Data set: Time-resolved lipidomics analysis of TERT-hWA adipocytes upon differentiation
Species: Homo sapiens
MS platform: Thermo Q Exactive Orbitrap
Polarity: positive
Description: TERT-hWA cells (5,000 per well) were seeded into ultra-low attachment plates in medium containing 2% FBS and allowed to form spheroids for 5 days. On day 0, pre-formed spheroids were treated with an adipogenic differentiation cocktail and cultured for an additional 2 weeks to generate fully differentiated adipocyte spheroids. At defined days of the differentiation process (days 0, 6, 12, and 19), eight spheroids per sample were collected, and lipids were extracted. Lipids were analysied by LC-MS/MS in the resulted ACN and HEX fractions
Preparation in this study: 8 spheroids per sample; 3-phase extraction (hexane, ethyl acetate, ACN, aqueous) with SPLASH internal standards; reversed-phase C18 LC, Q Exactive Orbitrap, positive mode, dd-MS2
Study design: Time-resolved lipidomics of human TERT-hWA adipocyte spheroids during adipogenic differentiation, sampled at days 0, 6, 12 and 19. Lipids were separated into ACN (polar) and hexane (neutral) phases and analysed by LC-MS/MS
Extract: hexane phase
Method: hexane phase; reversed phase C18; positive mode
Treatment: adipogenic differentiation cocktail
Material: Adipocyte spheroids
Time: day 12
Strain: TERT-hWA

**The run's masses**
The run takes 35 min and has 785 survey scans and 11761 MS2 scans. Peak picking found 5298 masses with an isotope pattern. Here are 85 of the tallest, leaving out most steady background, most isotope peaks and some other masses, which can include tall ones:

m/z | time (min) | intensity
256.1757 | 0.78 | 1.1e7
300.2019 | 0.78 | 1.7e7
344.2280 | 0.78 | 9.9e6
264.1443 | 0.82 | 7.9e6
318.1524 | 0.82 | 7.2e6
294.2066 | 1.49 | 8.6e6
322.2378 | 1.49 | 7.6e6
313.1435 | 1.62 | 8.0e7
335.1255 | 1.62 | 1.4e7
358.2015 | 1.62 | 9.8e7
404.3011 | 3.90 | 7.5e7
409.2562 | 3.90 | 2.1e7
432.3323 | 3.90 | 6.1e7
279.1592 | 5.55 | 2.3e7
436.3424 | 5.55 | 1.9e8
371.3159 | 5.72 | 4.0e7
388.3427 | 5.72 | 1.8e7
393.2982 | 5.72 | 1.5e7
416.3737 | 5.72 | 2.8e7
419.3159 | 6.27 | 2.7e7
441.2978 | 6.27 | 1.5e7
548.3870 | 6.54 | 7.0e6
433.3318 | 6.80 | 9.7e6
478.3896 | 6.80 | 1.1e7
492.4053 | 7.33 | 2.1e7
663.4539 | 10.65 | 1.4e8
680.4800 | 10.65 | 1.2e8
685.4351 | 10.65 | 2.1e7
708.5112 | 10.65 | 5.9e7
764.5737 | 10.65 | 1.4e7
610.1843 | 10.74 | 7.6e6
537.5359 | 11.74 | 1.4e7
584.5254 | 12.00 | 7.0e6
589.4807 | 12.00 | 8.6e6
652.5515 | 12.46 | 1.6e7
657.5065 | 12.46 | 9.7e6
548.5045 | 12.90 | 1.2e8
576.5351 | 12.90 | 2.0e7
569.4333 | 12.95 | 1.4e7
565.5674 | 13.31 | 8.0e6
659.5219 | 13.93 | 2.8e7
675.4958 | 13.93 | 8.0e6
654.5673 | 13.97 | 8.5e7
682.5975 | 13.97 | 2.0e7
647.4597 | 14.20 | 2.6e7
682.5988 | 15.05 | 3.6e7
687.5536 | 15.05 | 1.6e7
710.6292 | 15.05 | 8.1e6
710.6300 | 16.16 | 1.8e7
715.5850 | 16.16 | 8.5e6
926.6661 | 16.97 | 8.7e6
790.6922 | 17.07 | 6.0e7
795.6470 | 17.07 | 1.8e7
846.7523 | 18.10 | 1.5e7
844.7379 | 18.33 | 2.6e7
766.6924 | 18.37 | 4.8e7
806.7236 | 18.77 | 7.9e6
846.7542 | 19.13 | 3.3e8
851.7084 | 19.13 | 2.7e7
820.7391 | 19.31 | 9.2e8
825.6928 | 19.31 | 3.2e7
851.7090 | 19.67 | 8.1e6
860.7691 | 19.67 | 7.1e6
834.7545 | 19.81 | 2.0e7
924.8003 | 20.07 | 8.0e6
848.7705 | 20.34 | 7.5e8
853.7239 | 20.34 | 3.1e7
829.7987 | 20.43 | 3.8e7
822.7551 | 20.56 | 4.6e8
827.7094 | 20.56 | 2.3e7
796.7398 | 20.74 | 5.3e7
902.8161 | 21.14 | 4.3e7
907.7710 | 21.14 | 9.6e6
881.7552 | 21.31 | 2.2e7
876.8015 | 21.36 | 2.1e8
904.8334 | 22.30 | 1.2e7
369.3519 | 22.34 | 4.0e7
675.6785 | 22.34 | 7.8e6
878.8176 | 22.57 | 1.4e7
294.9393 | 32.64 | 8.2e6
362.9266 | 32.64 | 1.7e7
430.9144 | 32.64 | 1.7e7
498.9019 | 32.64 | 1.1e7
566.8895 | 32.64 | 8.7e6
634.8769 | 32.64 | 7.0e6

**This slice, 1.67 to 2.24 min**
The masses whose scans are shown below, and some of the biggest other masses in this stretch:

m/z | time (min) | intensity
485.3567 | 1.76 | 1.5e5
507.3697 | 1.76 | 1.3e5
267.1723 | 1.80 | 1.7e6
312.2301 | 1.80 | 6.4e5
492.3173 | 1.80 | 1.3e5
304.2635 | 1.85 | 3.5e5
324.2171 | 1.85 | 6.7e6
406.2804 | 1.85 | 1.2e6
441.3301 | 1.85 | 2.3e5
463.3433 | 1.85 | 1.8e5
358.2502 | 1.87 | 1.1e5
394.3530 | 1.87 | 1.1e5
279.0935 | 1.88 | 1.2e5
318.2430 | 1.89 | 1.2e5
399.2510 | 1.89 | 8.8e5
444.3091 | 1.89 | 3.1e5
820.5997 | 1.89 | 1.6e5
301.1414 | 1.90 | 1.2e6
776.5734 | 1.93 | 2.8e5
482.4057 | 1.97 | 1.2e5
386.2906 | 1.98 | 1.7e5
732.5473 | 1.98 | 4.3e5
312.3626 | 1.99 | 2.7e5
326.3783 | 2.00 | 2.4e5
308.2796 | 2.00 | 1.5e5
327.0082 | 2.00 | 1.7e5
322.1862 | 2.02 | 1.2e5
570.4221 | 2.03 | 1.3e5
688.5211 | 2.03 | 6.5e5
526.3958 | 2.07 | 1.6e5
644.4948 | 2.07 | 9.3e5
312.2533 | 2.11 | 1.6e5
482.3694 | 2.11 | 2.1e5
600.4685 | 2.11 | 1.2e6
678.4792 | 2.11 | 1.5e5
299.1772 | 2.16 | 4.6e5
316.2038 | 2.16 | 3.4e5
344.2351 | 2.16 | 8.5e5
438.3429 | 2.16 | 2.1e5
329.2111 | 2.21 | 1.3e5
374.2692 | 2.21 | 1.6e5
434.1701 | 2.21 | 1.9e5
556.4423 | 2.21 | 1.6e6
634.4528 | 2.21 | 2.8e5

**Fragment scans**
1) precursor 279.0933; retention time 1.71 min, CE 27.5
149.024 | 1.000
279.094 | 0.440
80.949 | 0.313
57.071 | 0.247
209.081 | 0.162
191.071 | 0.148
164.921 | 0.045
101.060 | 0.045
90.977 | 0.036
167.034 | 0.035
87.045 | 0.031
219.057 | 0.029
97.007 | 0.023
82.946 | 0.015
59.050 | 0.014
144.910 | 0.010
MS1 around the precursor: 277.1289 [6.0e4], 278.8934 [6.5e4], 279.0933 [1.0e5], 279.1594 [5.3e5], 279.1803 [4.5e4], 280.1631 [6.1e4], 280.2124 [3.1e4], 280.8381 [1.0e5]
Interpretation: Best ion formula, uncertain: C18H16OP+. Much of the strong signal is not assigned to this ion. The spectrum may be mixed.

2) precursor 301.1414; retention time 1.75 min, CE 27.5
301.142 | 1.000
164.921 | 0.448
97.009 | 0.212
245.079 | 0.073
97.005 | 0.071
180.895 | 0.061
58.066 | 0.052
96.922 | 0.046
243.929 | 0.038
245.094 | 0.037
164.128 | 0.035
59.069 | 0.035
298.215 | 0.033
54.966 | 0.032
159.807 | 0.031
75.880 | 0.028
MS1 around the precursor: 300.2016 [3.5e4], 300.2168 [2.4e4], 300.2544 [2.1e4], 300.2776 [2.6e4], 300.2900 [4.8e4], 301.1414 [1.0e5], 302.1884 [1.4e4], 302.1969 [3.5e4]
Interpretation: Ion formula C16H22NaO4+; adduct and structure open. Another ion of the same compound would help confirm this.

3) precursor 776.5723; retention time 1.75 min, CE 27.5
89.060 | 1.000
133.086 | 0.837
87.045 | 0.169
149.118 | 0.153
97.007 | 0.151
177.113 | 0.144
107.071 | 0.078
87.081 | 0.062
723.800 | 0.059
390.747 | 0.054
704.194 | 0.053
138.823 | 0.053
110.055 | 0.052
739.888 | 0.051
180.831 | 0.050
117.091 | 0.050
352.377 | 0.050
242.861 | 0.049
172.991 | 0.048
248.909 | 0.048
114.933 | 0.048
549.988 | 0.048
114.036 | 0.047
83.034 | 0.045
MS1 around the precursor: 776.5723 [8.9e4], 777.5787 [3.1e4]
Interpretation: Best ion formula, uncertain: C38H82NO14+.
Peak formulas, by exact mass:
- 177.113 C8H17O4+
- 149.118 C7H17O3+
- 133.086 C6H13O3+
- 117.091 C6H13O2+
- 107.071 C4H11O3+
- 89.060 C4H9O2+
- 87.081 C5H11O+
- 87.045 C4H7O2+
Chance of each structure for C38H78O14 [M+NH4]+:
- CCCCCCCCCCCCOCCOCCOCCOCCOCCOCCOCCOCCOCCOCCOCCOCCOCCO (42%)
- something else (58%)

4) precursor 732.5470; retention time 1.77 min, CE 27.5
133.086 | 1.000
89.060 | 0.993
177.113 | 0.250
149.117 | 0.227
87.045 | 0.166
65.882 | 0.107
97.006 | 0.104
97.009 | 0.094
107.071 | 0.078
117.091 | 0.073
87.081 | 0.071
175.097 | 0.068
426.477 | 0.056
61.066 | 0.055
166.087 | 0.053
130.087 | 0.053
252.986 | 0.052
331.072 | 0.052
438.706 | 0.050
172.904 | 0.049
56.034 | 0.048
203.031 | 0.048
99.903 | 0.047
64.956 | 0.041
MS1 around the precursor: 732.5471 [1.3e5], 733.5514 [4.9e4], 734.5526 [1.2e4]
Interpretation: Likely formula C36H74O13 ([M+NH4]+, ion C36H78NO13+).
Peak formulas, by exact mass:
- 177.113 C8H17O4+
- 175.097 C8H15O4+
- 166.087 C9H12NO2+
- 149.117 C7H17O3+
- 133.086 C6H13O3+
- 117.091 C6H13O2+
- 107.071 C4H11O3+
- 89.060 C4H9O2+
- 87.081 C5H11O+
- 87.045 C4H7O2+
- 61.066 C3H9O+
Chance of each structure for C36H74O13 [M+NH4]+:
- CCCCCCCCCCCCOCCOCCOCCOCCOCCOCCOCCOCCOCCOCCOCCOCCO (50%)
- something else (50%)

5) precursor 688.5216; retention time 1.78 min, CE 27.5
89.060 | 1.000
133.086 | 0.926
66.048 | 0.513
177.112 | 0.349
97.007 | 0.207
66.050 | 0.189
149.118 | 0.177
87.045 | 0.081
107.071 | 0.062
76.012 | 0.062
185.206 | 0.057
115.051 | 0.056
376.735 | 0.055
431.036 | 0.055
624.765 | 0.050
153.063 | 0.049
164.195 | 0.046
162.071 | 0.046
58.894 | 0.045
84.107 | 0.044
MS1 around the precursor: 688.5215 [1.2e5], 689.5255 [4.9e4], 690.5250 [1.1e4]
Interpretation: Likely formula C34H70O12 ([M+NH4]+, ion C34H74NO12+). A better scan would help confirm this.
Peak formulas, by exact mass:
- 177.112 C8H17O4+
- 149.118 C7H17O3+
- 133.086 C6H13O3+
- 107.071 C4H11O3+
- 89.060 C4H9O2+
- 87.045 C4H7O2+
Chance of each structure for C34H70O12 [M+NH4]+:
- CCCCCCCCCCCCOCCOCCOCCOCCOCCOCCOCCOCCOCCOCCOCCO (29%)
- CCCCCCCCCCC(C)OCCOCCOCCOCCOCCOCCOCCOCCOCCOCCOCCO (in silico) (3%)
- something else (68%)

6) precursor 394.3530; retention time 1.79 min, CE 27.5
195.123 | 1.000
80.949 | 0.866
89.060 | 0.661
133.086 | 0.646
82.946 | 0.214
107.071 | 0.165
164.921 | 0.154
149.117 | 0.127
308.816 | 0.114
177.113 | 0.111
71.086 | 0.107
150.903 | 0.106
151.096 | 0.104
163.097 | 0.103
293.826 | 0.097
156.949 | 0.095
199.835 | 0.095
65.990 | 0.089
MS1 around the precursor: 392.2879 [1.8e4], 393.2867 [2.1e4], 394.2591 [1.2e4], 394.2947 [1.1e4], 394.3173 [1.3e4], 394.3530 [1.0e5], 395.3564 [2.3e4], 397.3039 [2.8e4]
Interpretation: Likely formula C21H44O5 ([M+NH4]+, ion C21H48NO5+).
Peak formulas, by exact mass:
- 195.123 C8H19O5+
- 163.097 C7H15O4+
- 151.096 C6H15O4+
- 149.117 C7H17O3+
- 107.071 C4H11O3+
- 71.086 C5H11+
Chance of each structure for C21H44O5 [M+NH4]+:
- 2-[2-[2-(2-tridecoxyethoxy)ethoxy]ethoxy]ethanol, CCCCCCCCCCCCCOCCOCCOCCOCCO (23%)
- CCCCCCCCCCCC(C)OCCOCCOCCOCCO (in silico) (4%)
- something else (73%)

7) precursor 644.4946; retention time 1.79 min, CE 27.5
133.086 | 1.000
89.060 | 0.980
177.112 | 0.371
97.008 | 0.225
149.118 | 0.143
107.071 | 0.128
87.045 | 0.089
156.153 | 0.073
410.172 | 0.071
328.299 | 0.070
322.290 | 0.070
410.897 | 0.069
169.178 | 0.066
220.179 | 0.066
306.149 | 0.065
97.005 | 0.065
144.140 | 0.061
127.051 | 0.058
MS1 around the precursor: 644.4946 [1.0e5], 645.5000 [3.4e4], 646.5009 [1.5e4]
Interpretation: Tentatively CCCCCCCCCCCCOCCOCCOCCOCCOCCOCCOCCOCCOCCOCCO or a related isomer (C32H66O11, [M+NH4]+).
Peak formulas, by exact mass:
- 177.112 C8H17O4+
- 149.118 C7H17O3+
- 133.086 C6H13O3+
- 107.071 C4H11O3+
- 89.060 C4H9O2+
- 87.045 C4H7O2+

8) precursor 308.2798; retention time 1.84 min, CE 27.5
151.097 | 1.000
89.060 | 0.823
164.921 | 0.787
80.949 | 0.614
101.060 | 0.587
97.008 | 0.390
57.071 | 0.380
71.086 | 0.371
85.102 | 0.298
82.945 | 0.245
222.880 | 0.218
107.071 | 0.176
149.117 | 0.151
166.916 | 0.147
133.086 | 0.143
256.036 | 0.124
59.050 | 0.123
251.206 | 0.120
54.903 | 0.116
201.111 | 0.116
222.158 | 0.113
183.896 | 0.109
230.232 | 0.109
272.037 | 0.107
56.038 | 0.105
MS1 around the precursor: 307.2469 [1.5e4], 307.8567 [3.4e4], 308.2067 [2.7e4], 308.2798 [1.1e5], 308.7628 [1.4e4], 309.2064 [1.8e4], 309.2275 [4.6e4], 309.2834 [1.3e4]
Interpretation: Likely formula C16H34O4 ([M+NH4]+, ion C16H38NO4+).
Peak formulas, by exact mass:
- 151.097 C6H15O4+
- 149.117 C7H17O3+
- 107.071 C4H11O3+
- 101.060 C5H9O2+
- 85.102 C6H13+
- 71.086 C5H11+
- 59.050 C3H7O+
- 57.071 C4H9+

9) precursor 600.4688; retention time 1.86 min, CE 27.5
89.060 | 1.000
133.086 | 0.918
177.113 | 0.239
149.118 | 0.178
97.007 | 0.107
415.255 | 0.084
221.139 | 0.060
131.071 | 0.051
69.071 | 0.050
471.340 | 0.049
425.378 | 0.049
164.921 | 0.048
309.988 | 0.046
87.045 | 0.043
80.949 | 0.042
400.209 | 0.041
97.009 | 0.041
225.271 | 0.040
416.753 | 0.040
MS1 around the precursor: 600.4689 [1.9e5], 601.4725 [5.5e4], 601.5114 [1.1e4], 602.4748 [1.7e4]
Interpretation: Likely Polidocanol, CCCCCCCCCCCCOCCOCCOCCOCCOCCOCCOCCOCCOCCO or a close isomer (C30H62O10, [M+NH4]+). Class: Organooxygen compounds.
Peak formulas, by exact mass:
- 415.255 C18H39O10+
- 221.139 C10H21O5+
- 177.113 C8H17O4+
- 149.118 C7H17O3+
- 133.086 C6H13O3+
- 131.071 C6H11O3+
- 89.060 C4H9O2+
- 87.045 C4H7O2+
- 69.071 C5H9+

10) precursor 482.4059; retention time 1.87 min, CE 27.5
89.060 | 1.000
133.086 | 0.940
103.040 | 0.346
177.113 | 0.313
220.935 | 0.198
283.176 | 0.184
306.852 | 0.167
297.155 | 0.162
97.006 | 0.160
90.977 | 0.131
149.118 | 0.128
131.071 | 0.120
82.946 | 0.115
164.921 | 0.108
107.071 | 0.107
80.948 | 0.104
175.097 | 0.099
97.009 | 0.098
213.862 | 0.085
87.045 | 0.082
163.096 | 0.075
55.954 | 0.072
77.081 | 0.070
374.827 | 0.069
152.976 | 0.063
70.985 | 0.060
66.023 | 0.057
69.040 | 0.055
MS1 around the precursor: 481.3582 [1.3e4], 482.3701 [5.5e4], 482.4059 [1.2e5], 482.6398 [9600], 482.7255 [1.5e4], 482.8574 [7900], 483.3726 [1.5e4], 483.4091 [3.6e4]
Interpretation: Best ion formula, uncertain: C25H56NO7+.
Peak formulas, by exact mass:
- 283.176 C12H27O7+
- 175.097 C8H15O4+
- 163.096 C7H15O4+
- 149.118 C7H17O3+
- 131.071 C6H11O3+
- 107.071 C4H11O3+
- 103.040 C4H7O3+
- 87.045 C4H7O2+
Chance of each structure for C25H52O7 [M+NH4]+:
- CCCCCCCCCCCCCOCCOCCOCCOCCOCCOCCO (26%)
- CCCCCCCCCCCC(C)OCCOCCOCCOCCOCCOCCO (in silico) (3%)
- something else (71%)

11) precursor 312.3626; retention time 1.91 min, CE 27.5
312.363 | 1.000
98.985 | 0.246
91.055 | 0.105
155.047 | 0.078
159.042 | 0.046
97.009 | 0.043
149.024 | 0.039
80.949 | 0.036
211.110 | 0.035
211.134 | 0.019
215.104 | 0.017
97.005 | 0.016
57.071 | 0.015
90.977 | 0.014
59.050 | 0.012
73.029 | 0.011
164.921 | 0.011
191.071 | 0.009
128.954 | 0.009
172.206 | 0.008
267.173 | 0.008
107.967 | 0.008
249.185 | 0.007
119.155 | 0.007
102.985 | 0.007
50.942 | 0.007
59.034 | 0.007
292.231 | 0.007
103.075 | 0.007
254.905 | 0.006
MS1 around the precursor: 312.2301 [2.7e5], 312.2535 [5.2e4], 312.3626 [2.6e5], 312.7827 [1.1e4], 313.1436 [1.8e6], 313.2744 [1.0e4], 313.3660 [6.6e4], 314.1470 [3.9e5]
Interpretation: Best ion formula, uncertain: C21H46N+. The call may need more than this one scan. The spectrum may be mixed.

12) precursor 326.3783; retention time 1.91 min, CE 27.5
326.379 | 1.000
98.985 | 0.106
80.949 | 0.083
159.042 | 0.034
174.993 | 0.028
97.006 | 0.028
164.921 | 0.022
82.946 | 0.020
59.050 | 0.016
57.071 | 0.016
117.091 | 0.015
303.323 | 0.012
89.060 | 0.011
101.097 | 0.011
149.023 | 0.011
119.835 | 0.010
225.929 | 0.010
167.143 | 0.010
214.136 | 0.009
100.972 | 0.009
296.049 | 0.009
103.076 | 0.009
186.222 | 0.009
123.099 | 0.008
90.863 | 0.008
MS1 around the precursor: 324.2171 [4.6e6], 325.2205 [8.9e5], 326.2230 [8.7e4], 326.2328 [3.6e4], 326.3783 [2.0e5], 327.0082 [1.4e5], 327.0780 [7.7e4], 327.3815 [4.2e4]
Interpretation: Small ions: 117.091 C6H13O2+, 103.076 C5H11O2+, 101.097 C6H13O+, 89.060 C4H9O2+, 59.050 C3H7O+, 57.071 C4H9+. No confident formula. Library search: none.

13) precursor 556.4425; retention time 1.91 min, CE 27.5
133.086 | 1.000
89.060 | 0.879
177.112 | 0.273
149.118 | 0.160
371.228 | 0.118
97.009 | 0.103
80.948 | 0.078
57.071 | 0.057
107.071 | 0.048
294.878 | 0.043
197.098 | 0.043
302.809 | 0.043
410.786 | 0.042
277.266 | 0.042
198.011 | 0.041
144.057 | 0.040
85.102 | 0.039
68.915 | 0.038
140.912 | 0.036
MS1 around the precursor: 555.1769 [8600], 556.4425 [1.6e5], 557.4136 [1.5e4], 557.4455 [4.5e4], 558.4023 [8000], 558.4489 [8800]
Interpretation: Tentatively Octaethylene glycol monododecyl ether, CCCCCCCCCCCCOCCOCCOCCOCCOCCOCCOCCOCCO or a related isomer (C28H58O9, [M+NH4]+). Class: Organooxygen compounds.
Peak formulas, by exact mass:
- 371.228 C16H35O9+
- 177.112 C8H17O4+
- 149.118 C7H17O3+
- 133.086 C6H13O3+
- 107.071 C4H11O3+
- 89.060 C4H9O2+
- 57.071 C4H9+

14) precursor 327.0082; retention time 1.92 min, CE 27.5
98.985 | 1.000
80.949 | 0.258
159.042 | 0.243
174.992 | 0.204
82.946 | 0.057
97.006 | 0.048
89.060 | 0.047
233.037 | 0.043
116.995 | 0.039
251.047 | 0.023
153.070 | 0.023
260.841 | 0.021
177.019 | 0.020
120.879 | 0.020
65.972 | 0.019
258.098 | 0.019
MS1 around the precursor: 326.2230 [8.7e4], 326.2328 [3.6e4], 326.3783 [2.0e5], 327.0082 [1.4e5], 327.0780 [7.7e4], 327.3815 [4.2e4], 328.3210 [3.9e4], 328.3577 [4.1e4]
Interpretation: Best ion formula, uncertain: C9H19Cl3O4P+. The spectrum may be mixed.

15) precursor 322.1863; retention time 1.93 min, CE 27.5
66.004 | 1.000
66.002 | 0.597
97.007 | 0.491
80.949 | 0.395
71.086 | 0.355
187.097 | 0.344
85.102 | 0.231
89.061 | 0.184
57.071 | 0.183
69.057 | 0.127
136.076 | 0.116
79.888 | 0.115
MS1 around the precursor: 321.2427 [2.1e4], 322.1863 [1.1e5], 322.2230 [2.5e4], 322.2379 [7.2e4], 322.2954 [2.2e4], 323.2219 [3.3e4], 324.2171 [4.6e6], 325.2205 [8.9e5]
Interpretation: Best ion formula, uncertain: C14H28NO7+. The call may need more than this one scan. Much of the strong signal is not assigned to this ion. The spectrum may be mixed.

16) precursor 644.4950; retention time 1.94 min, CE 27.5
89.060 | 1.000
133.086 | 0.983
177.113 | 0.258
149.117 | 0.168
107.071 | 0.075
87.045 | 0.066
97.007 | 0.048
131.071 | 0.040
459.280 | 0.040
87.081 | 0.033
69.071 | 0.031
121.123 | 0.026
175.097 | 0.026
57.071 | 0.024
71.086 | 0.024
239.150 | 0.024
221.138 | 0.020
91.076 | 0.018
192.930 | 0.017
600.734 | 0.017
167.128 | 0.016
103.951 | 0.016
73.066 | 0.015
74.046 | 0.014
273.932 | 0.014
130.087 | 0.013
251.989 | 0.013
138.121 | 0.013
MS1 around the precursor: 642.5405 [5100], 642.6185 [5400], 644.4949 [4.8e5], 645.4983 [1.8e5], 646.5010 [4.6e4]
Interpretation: Likely formula C32H66O11 ([M+NH4]+, ion C32H70NO11+).
Peak formulas, by exact mass:
- 459.280 C20H43O11+
- 177.113 C8H17O4+
- 149.117 C7H17O3+
- 133.086 C6H13O3+
- 131.071 C6H11O3+
- 107.071 C4H11O3+
- 89.060 C4H9O2+
- 87.045 C4H7O2+
Chance of each structure for C32H66O11 [M+NH4]+:
- CCCCCCCCCCCCOCCOCCOCCOCCOCCOCCOCCOCCOCCOCCO (37%)
- CC(C)CC(C)CC(CC(C)C)OCCOCCOCCOCCOCCOCCOCCOCCOCCOCCO (6%)
- CCCCCCCCCCC(C)OCCOCCOCCOCCOCCOCCOCCOCCOCCOCCO (in silico) (4%)
- something else (53%)

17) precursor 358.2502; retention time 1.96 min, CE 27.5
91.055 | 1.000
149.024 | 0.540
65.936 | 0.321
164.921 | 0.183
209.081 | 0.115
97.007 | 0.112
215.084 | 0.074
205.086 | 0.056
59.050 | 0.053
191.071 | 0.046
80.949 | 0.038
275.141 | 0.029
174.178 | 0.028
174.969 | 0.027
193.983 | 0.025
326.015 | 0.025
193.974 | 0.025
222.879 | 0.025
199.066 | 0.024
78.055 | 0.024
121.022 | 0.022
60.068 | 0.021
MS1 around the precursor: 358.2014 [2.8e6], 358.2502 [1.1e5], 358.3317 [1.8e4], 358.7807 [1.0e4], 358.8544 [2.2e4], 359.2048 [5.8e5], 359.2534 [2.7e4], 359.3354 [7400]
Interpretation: Small ions: 91.055 C7H7+, 59.050 C3H7O+. Often a marker: 91.055 (benzyl or tropylium); isomers are possible. No confident formula. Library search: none. The spectrum may be mixed.

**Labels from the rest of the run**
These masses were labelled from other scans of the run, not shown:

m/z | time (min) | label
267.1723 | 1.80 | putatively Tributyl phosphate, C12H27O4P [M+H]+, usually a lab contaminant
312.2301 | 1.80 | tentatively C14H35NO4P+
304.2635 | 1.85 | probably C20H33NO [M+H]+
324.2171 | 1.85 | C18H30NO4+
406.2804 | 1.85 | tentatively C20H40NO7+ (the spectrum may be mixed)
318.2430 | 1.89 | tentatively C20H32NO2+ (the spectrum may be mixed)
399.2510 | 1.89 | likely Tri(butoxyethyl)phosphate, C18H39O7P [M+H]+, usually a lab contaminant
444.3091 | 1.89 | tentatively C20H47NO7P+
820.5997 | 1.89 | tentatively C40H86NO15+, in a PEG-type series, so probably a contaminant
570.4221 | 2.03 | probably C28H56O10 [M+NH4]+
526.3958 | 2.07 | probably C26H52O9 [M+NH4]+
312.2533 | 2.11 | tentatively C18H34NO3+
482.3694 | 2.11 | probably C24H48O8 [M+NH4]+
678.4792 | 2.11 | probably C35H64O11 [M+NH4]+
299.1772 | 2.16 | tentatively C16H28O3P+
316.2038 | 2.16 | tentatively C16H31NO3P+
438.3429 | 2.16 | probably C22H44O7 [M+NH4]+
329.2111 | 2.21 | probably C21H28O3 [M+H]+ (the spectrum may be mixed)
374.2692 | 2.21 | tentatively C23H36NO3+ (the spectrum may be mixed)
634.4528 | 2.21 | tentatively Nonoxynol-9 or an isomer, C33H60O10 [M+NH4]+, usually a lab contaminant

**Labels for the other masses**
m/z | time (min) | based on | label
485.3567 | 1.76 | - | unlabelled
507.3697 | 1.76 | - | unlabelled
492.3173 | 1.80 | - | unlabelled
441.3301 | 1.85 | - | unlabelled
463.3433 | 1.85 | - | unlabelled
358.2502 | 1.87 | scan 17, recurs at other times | unlabelled (perhaps background, or a peak's tail)
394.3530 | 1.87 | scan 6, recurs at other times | probably C21H44O5 [M+NH4]+ (perhaps background, or a peak's tail)
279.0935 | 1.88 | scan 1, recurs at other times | tentatively C18H16OP+ (the spectrum may be mixed) (perhaps background, or a peak's tail)
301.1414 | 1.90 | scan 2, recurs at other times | probably C16H22NaO4+ (perhaps background, or a peak's tail)
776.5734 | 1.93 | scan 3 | tentatively C38H82NO14+, in a PEG-type series, so probably a contaminant
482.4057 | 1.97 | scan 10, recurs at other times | tentatively C25H56NO7+ (perhaps background, or a peak's tail)
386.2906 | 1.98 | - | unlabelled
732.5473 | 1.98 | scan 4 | probably C36H74O13 [M+NH4]+, in a PEG-type series, so probably a contaminant
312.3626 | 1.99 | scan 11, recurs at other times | tentatively C21H46N+ (the spectrum may be mixed) (perhaps background, or a peak's tail)
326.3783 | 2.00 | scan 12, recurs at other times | unlabelled (perhaps background, or a peak's tail)
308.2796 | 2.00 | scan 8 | probably C16H34O4 [M+NH4]+
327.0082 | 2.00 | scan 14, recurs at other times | tentatively C9H19Cl3O4P+ (the spectrum may be mixed) (perhaps background, or a peak's tail)
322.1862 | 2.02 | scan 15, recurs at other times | tentatively C14H28NO7+ (the spectrum may be mixed) (perhaps background, or a peak's tail)
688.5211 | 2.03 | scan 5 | probably C34H70O12 [M+NH4]+, in a PEG-type series, so probably a contaminant
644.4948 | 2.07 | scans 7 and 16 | tentatively CCCCCCCCCCCCOCCOCCOCCOCCOCCOCCOCCOCCOCCOCCO or an isomer, C32H66O11 [M+NH4]+, usually a lab contaminant
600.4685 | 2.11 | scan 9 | likely Polidocanol or an isomer, C30H62O10 [M+NH4]+, usually a lab contaminant
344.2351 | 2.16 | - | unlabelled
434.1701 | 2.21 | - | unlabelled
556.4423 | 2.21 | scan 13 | tentatively Octaethylene glycol monododecyl ether or an isomer, C28H58O9 [M+NH4]+, usually a lab contaminant